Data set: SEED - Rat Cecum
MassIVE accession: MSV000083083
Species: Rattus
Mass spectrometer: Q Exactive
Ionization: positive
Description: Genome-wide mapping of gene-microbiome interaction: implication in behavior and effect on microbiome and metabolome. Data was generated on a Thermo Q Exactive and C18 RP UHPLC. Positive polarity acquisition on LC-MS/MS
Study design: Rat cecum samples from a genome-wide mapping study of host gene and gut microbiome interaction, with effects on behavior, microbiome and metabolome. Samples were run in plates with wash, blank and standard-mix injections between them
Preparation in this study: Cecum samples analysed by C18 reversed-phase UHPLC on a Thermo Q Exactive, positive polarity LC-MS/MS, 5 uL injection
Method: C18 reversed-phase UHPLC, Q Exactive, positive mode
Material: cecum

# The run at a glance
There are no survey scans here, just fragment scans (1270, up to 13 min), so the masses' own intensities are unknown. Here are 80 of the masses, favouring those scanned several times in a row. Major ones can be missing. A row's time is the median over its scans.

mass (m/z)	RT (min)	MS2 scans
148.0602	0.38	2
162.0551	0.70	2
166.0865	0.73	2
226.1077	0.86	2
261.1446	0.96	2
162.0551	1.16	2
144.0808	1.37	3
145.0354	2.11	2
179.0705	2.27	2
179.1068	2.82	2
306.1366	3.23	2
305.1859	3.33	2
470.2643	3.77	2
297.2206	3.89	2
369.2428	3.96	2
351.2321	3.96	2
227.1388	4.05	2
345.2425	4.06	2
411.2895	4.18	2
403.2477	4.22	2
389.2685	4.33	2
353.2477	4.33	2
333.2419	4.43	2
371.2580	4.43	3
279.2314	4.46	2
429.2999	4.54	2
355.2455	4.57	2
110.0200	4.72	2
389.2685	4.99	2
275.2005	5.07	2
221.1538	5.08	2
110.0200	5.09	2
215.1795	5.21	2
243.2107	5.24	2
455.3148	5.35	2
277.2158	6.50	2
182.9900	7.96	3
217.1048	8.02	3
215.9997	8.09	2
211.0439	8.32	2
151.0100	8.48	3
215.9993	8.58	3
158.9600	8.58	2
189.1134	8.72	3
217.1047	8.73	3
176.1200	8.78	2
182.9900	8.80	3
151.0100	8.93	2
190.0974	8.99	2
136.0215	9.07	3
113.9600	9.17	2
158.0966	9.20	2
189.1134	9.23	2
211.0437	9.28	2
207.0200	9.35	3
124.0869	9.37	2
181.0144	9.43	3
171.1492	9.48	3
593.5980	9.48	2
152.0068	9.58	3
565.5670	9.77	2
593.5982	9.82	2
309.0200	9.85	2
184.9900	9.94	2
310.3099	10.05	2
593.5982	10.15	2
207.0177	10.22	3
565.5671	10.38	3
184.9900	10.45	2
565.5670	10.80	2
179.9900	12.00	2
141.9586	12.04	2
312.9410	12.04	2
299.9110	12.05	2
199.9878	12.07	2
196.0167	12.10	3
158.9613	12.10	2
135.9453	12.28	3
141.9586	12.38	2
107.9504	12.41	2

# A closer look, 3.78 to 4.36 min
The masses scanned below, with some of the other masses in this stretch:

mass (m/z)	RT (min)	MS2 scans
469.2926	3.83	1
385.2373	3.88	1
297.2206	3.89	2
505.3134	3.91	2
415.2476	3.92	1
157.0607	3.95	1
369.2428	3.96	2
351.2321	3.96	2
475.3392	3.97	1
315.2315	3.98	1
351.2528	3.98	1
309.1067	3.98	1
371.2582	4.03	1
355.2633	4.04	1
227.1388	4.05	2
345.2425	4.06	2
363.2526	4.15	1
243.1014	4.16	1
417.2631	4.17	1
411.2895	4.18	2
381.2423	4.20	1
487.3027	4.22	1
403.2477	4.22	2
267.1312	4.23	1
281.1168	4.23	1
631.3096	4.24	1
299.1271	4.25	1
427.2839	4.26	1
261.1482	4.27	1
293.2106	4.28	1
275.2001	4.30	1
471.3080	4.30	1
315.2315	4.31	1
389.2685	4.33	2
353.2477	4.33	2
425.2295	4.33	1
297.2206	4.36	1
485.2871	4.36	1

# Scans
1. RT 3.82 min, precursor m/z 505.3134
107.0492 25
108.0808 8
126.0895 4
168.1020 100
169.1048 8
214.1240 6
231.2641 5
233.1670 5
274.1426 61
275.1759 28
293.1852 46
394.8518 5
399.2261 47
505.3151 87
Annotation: Tentative composition C27H46NaO7+. This ion alone may not settle the call.

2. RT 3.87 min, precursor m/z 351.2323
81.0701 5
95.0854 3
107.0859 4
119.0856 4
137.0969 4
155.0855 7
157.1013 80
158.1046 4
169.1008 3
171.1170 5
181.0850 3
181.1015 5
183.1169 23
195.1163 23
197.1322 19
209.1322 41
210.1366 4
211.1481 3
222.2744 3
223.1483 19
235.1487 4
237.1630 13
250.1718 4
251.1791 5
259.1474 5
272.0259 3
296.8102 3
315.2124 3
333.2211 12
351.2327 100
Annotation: Composition C24H31O2+; not identified further.
Peaks:
81.0701: C6H9+
95.0854: C7H11+
107.0859: C8H11+
119.0856: C9H11+
137.0969: C9H13O+
155.0855: C12H11+
157.1013: C12H13+
171.1170: C13H15+
181.1015: C14H13+
183.1169: C14H15+
195.1163: C15H15+
197.1322: C15H17+
209.1322: C16H17+
211.1481: C16H19+
223.1483: C17H19+
235.1487: C18H19+
237.1630: C18H21+
251.1791: C19H23+
333.2211: C24H29O+ loss of H2O
351.2327: C24H31O2+ precursor

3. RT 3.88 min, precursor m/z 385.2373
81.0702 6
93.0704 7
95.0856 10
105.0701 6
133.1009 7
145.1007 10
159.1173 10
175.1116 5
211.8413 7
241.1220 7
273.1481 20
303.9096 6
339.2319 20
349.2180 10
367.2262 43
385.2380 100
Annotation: Composition C24H33O4+; not identified further. Likely class: Steroids and steroid derivatives.
Peaks:
81.0702: C6H9+
93.0704: C7H9+
95.0856: C7H11+
105.0701: C8H9+
133.1009: C10H13+
145.1007: C11H13+
159.1173: C12H15+
175.1116: C12H15O+
241.1220: C16H17O2+
273.1481: C17H21O3+
339.2319: C23H31O2+ loss of CH2O2
367.2262: C24H31O3+ loss of H2O
385.2380: C24H33O4+ precursor

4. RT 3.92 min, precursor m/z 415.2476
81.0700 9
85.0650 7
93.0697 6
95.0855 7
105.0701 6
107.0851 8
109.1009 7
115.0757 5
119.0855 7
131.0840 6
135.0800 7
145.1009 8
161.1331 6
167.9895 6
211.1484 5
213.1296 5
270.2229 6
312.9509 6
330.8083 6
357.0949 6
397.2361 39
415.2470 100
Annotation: Composition C25H35O5+; not identified further.
Peaks:
81.0700: C6H9+
85.0650: C5H9O+
93.0697: C7H9+
95.0855: C7H11+
105.0701: C8H9+
107.0851: C8H11+
109.1009: C8H13+
115.0757: C6H11O2+
119.0855: C9H11+
135.0800: C9H11O+
145.1009: C11H13+
161.1331: C12H17+
211.1484: C16H19+
397.2361: C25H33O4+ loss of H2O
415.2470: C25H35O5+ precursor

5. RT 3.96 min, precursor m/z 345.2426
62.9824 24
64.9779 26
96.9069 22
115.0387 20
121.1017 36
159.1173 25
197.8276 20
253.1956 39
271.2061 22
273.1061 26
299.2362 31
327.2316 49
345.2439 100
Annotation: Composition C22H33O3+; not identified further.
Peaks:
115.0387: C5H7O3+
121.1017: C9H13+
159.1173: C12H15+
253.1956: C19H25+ loss of C3H8O3
271.2061: C19H27O+ loss of C3H6O2
299.2362: C21H31O+ loss of CH2O2
327.2316: C22H31O2+ loss of H2O
345.2439: C22H33O3+ precursor

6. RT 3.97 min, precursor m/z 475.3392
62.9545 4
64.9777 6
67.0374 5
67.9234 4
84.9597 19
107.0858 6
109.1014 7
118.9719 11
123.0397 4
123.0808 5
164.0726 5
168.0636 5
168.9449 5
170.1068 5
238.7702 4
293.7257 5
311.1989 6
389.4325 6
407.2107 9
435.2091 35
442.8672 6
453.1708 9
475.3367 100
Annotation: Fragments with one fitting formula: 123.0808 C8H11O+, 109.1014 C8H13+, 107.0858 C8H11+. No confident formula. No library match.

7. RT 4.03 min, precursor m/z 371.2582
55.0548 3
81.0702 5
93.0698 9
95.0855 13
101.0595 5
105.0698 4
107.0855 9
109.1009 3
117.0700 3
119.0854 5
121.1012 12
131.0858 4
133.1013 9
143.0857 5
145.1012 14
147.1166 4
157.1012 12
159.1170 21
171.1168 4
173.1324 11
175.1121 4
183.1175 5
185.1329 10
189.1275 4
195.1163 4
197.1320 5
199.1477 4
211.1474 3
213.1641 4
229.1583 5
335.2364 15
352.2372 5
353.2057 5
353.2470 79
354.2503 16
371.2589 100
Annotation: Composition C24H35O3+; not identified further. Likely class: Steroids and steroid derivatives.
Peaks:
55.0548: C4H7+
81.0702: C6H9+
93.0698: C7H9+
95.0855: C7H11+
101.0595: C5H9O2+
105.0698: C8H9+
107.0855: C8H11+
109.1009: C8H13+
117.0700: C9H9+
119.0854: C9H11+
121.1012: C9H13+
131.0858: C10H11+
133.1013: C10H13+
143.0857: C11H11+
145.1012: C11H13+
147.1166: C11H15+
157.1012: C12H13+
159.1170: C12H15+
171.1168: C13H15+
173.1324: C13H17+
175.1121: C12H15O+
183.1175: C14H15+
185.1329: C14H17+
189.1275: C13H17O+
195.1163: C15H15+
197.1320: C15H17+
199.1477: C15H19+
211.1474: C16H19+
213.1641: C16H21+
229.1583: C16H21O+
335.2364: C24H31O+ loss of 2 H2O
353.2470: C24H33O2+ loss of H2O
371.2589: C24H35O3+ precursor

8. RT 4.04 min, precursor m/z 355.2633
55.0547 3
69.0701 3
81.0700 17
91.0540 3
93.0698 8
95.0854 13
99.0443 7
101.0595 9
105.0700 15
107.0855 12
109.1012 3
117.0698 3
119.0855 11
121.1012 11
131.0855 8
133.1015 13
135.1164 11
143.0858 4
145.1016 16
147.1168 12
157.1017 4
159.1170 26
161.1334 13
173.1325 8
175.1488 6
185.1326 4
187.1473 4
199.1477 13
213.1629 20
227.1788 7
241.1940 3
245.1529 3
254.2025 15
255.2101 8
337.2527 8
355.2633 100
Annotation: Composition C24H35O2+; not identified further. Likely class: Steroids and steroid derivatives.
Possible structures for C24H38O4 [M+H-2H2O]+ (probability):
Apocholic acid, CC(CCC(=O)O)C1CCC2=C3CCC4CC(O)CCC4(C)C3CC(O)C21C, p=0.25
CC(CCC(=O)O)C1CCC2C3C(O)CC4CCC=CC4(C)C3CC(O)C12C, p=0.11
other, p=0.64
Peaks:
55.0547: C4H7+
69.0701: C5H9+
81.0700: C6H9+
91.0540: C7H7+
93.0698: C7H9+
95.0854: C7H11+
99.0443: C5H7O2+
101.0595: C5H9O2+
105.0700: C8H9+
107.0855: C8H11+
109.1012: C8H13+
117.0698: C9H9+
119.0855: C9H11+
121.1012: C9H13+
131.0855: C10H11+
133.1015: C10H13+
135.1164: C10H15+
143.0858: C11H11+
145.1016: C11H13+
147.1168: C11H15+
157.1017: C12H13+
159.1170: C12H15+
161.1334: C12H17+
173.1325: C13H17+
175.1488: C13H19+
185.1326: C14H17+
187.1473: C14H19+
199.1477: C15H19+
213.1629: C16H21+
227.1788: C17H23+
245.1529: C16H21O2+
254.2025: C19H26+•
255.2101: C19H27+
337.2527: C24H33O+ loss of H2O
355.2633: C24H35O2+ precursor

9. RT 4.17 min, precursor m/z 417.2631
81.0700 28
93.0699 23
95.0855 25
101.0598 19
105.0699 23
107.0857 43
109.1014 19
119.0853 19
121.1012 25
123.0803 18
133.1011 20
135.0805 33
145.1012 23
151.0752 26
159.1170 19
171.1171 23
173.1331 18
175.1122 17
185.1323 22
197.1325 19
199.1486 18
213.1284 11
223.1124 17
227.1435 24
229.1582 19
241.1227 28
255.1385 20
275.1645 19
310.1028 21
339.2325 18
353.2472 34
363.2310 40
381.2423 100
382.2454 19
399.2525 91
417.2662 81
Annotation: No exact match. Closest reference: Gitoxigenin, CC12CCC(O)CC1CCC1C2CCC2(C)C(C3=CC(=O)OC3)C(O)CC12O ([M+H-H2O]+ 373.2373), shifted by +44.0262 (+C2H4O). Ion formula C25H37O5+. The formula is firmer than the structure.
Peaks:
81.0700: C6H9+
93.0699: C7H9+
95.0855: C7H11+
105.0699: C8H9+
107.0857: C8H11+
109.1014: C8H13+
119.0853: C9H11+
121.1012: C9H13+
123.0803: C8H11O+
133.1011: C10H13+
135.0805: C9H11O+
145.1012: C11H13+
159.1170: C12H15+
171.1171: C13H15+
173.1331: C13H17+
175.1122: C12H15O+
185.1323: C14H17+
197.1325: C15H17+
199.1486: C15H19+
213.1284: C15H17O+
227.1435: C16H19O+
229.1582: C16H21O+
353.2472: C24H33O2+ loss of CH2O2 + H2O
363.2310: C25H31O2+ loss of 3 H2O
381.2423: C25H33O3+ loss of 2 H2O
399.2525: C25H35O4+ loss of H2O
417.2662: C25H37O5+ precursor

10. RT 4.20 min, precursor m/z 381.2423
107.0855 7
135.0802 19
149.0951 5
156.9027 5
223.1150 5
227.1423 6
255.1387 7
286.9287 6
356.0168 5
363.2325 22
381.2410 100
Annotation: Composition C25H33O3+; not identified further.
Peaks:
107.0855: C8H11+
135.0802: C9H11O+
227.1423: C16H19O+
255.1387: C17H19O2+
363.2325: C25H31O2+ loss of H2O
381.2410: C25H33O3+ precursor

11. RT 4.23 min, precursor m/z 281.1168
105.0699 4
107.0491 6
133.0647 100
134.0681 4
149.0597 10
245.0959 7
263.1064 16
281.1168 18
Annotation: Composition C18H17O3+; not identified further. Likely class: Furanoid lignans.
Peaks:
107.0491: C7H7O+
133.0647: C9H9O+
149.0597: C9H9O2+
245.0959: C18H13O+ loss of 2 H2O
263.1064: C18H15O2+ loss of H2O
281.1168: C18H17O3+ precursor

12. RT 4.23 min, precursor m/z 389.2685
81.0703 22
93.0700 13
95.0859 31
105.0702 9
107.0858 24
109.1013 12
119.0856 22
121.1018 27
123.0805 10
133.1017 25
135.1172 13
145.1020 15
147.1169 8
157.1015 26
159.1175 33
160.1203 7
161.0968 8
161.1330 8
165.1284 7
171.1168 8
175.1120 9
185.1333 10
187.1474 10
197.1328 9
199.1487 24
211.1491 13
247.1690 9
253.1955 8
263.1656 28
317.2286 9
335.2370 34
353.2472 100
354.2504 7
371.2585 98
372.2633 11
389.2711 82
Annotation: Formula C24H36O4 ([M+H]+), rings plus double bonds: 7. No structure assigned.
Peaks:
81.0703: C6H9+
93.0700: C7H9+
95.0859: C7H11+
105.0702: C8H9+
107.0858: C8H11+
109.1013: C8H13+
119.0856: C9H11+
121.1018: C9H13+
123.0805: C8H11O+
133.1017: C10H13+
135.1172: C10H15+
145.1020: C11H13+
147.1169: C11H15+
157.1015: C12H13+
159.1175: C12H15+
161.0968: C11H13O+
161.1330: C12H17+
165.1284: C11H17O+
171.1168: C13H15+
175.1120: C12H15O+
185.1333: C14H17+
187.1474: C14H19+
197.1328: C15H17+
199.1487: C15H19+
211.1491: C16H19+
247.1690: C16H23O2+
253.1955: C19H25+
335.2370: C24H31O+ loss of 3 H2O
353.2472: C24H33O2+ loss of 2 H2O
371.2585: C24H35O3+ loss of H2O
389.2711: C24H37O4+ precursor

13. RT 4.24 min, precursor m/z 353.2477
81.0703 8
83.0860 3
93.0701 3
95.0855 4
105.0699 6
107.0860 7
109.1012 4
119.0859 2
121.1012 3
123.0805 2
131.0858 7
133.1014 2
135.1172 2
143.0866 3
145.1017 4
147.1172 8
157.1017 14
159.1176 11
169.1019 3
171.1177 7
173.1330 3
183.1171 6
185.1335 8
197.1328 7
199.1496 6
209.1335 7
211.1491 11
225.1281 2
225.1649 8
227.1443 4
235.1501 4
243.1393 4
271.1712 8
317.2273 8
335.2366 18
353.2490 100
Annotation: Comes out with scan 12, and the two masses fit one molecule, C24H36O4, as [M+H]+ there and [M+H-2H2O]+ here. The ion is then C24H33O2+.
Peaks:
81.0703: C6H9+
83.0860: C6H11+
93.0701: C7H9+
95.0855: C7H11+
105.0699: C8H9+
107.0860: C8H11+
109.1012: C8H13+
119.0859: C9H11+
121.1012: C9H13+
123.0805: C8H11O+
131.0858: C10H11+
133.1014: C10H13+
135.1172: C10H15+
145.1017: C11H13+
147.1172: C11H15+
157.1017: C12H13+
159.1176: C12H15+
169.1019: C13H13+
171.1177: C13H15+
173.1330: C13H17+
183.1171: C14H15+
197.1328: C15H17+
211.1491: C16H19+
225.1281: C16H17O+
317.2273: C24H29+ loss of 2 H2O
335.2366: C24H31O+ loss of H2O
353.2490: C24H33O2+ precursor

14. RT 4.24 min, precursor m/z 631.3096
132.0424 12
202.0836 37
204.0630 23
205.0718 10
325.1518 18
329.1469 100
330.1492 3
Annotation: Tentative composition C33H44N4NaO7+.
Possible structures for C33H44N4O7 [M+Na]+ (probability):
CCC1=C(C)C(Cc2[nH]c(Cc3[nH]c(CC4NC(=O)C(C)=C4CCO)c(C)c3CCC(=O)O)c(CCC(=O)O)c2C)NC1=O, p=0.25
other, p=0.75
Peaks:
132.0424: C6H7NNaO+
202.0836: C10H13NNaO2+
204.0630: C9H11NNaO3+
205.0718: C9H9N4O2+
329.1469: C16H22N2NaO4+

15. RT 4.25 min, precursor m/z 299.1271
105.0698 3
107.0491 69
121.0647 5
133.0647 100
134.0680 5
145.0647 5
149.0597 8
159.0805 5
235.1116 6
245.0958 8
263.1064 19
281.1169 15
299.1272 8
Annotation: [M+H]+ of Enterolactone (C18H18O4); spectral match. O=C1OCC(Cc2cccc(O)c2)C1Cc1cccc(O)c1 No standard was run, so an isomer is possible.
Peaks:
105.0698: C8H9+
107.0491: C7H7O+ from *Cc1cccc(O)c1
121.0647: C8H9O+
133.0647: C9H9O+
145.0647: C10H9O+
149.0597: C9H9O2+
159.0805: C11H11O+
235.1116: C17H15O+ loss of CH2O2 + H2O
245.0958: C18H13O+ loss of 3 H2O
263.1064: C18H15O2+ loss of 2 H2O
281.1169: C18H17O3+ loss of H2O
299.1272: C18H19O4+ precursor

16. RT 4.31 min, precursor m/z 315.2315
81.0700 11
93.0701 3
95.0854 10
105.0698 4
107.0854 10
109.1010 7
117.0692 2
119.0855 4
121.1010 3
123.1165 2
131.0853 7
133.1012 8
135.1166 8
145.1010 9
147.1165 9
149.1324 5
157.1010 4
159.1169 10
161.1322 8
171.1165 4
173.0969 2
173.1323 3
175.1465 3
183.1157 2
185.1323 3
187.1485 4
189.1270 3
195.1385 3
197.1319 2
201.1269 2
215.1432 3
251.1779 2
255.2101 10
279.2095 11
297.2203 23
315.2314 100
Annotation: Composition C21H31O2+; not identified further.
Peaks:
81.0700: C6H9+
93.0701: C7H9+
95.0854: C7H11+
105.0698: C8H9+
107.0854: C8H11+
109.1010: C8H13+
117.0692: C9H9+
119.0855: C9H11+
121.1010: C9H13+
123.1165: C9H15+
131.0853: C10H11+
133.1012: C10H13+
135.1166: C10H15+
145.1010: C11H13+
147.1165: C11H15+
149.1324: C11H17+
157.1010: C12H13+
159.1169: C12H15+
161.1322: C12H17+
171.1165: C13H15+
173.0969: C12H13O+
173.1323: C13H17+
185.1323: C14H17+
187.1485: C14H19+
189.1270: C13H17O+
195.1385: C12H19O2+
197.1319: C15H17+
201.1269: C14H17O+
215.1432: C15H19O+
255.2101: C19H27+ loss of C2H4O2
297.2203: C21H29O+ loss of H2O
315.2314: C21H31O2+ precursor

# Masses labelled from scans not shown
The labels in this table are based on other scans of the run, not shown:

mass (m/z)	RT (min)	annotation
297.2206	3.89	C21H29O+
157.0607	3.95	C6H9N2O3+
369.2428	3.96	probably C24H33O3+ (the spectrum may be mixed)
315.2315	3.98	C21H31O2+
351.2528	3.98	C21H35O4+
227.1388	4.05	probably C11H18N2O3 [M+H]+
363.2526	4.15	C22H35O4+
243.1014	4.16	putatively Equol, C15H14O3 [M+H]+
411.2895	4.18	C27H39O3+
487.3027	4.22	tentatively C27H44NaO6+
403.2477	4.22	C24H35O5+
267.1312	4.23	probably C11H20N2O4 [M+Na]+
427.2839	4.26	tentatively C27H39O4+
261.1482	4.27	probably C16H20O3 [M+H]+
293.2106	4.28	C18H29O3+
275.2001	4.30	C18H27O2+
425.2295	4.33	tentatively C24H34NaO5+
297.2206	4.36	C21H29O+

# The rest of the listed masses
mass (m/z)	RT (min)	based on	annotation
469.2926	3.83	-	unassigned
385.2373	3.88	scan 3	C24H33O4+
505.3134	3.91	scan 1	tentatively C27H46NaO7+
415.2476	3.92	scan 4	C25H35O5+
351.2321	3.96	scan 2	C24H31O2+
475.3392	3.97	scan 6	unassigned
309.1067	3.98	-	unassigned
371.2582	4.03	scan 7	C24H35O3+
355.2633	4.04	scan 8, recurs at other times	C24H35O2+ (perhaps background, or a peak's tail)
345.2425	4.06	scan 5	C22H33O3+
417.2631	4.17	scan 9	C25H37O5+
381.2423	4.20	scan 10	C25H33O3+
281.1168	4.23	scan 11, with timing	probably [M+H-H2O]+ of the molecule that gives 299.1271 (putatively Enterolactone)
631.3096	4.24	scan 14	tentatively C33H44N4NaO7+
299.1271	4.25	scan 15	putatively Enterolactone, C18H18O4 [M+H]+
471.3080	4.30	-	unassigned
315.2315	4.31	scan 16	C21H31O2+
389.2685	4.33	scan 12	probably C24H36O4 [M+H]+
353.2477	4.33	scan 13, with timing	probably [M+H-2H2O]+ of the molecule that gives 389.2685 (C24H36O4)
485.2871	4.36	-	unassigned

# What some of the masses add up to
- At 4.25 min, 2 masses probably come from one molecule, putatively Enterolactone (C18H18O4): 299.1271 [M+H]+ and 281.1168 [M+H-H2O]+.
- At 4.33 min, 2 masses probably come from one molecule, C24H36O4: 389.2685 [M+H]+ and 353.2477 [M+H-2H2O]+.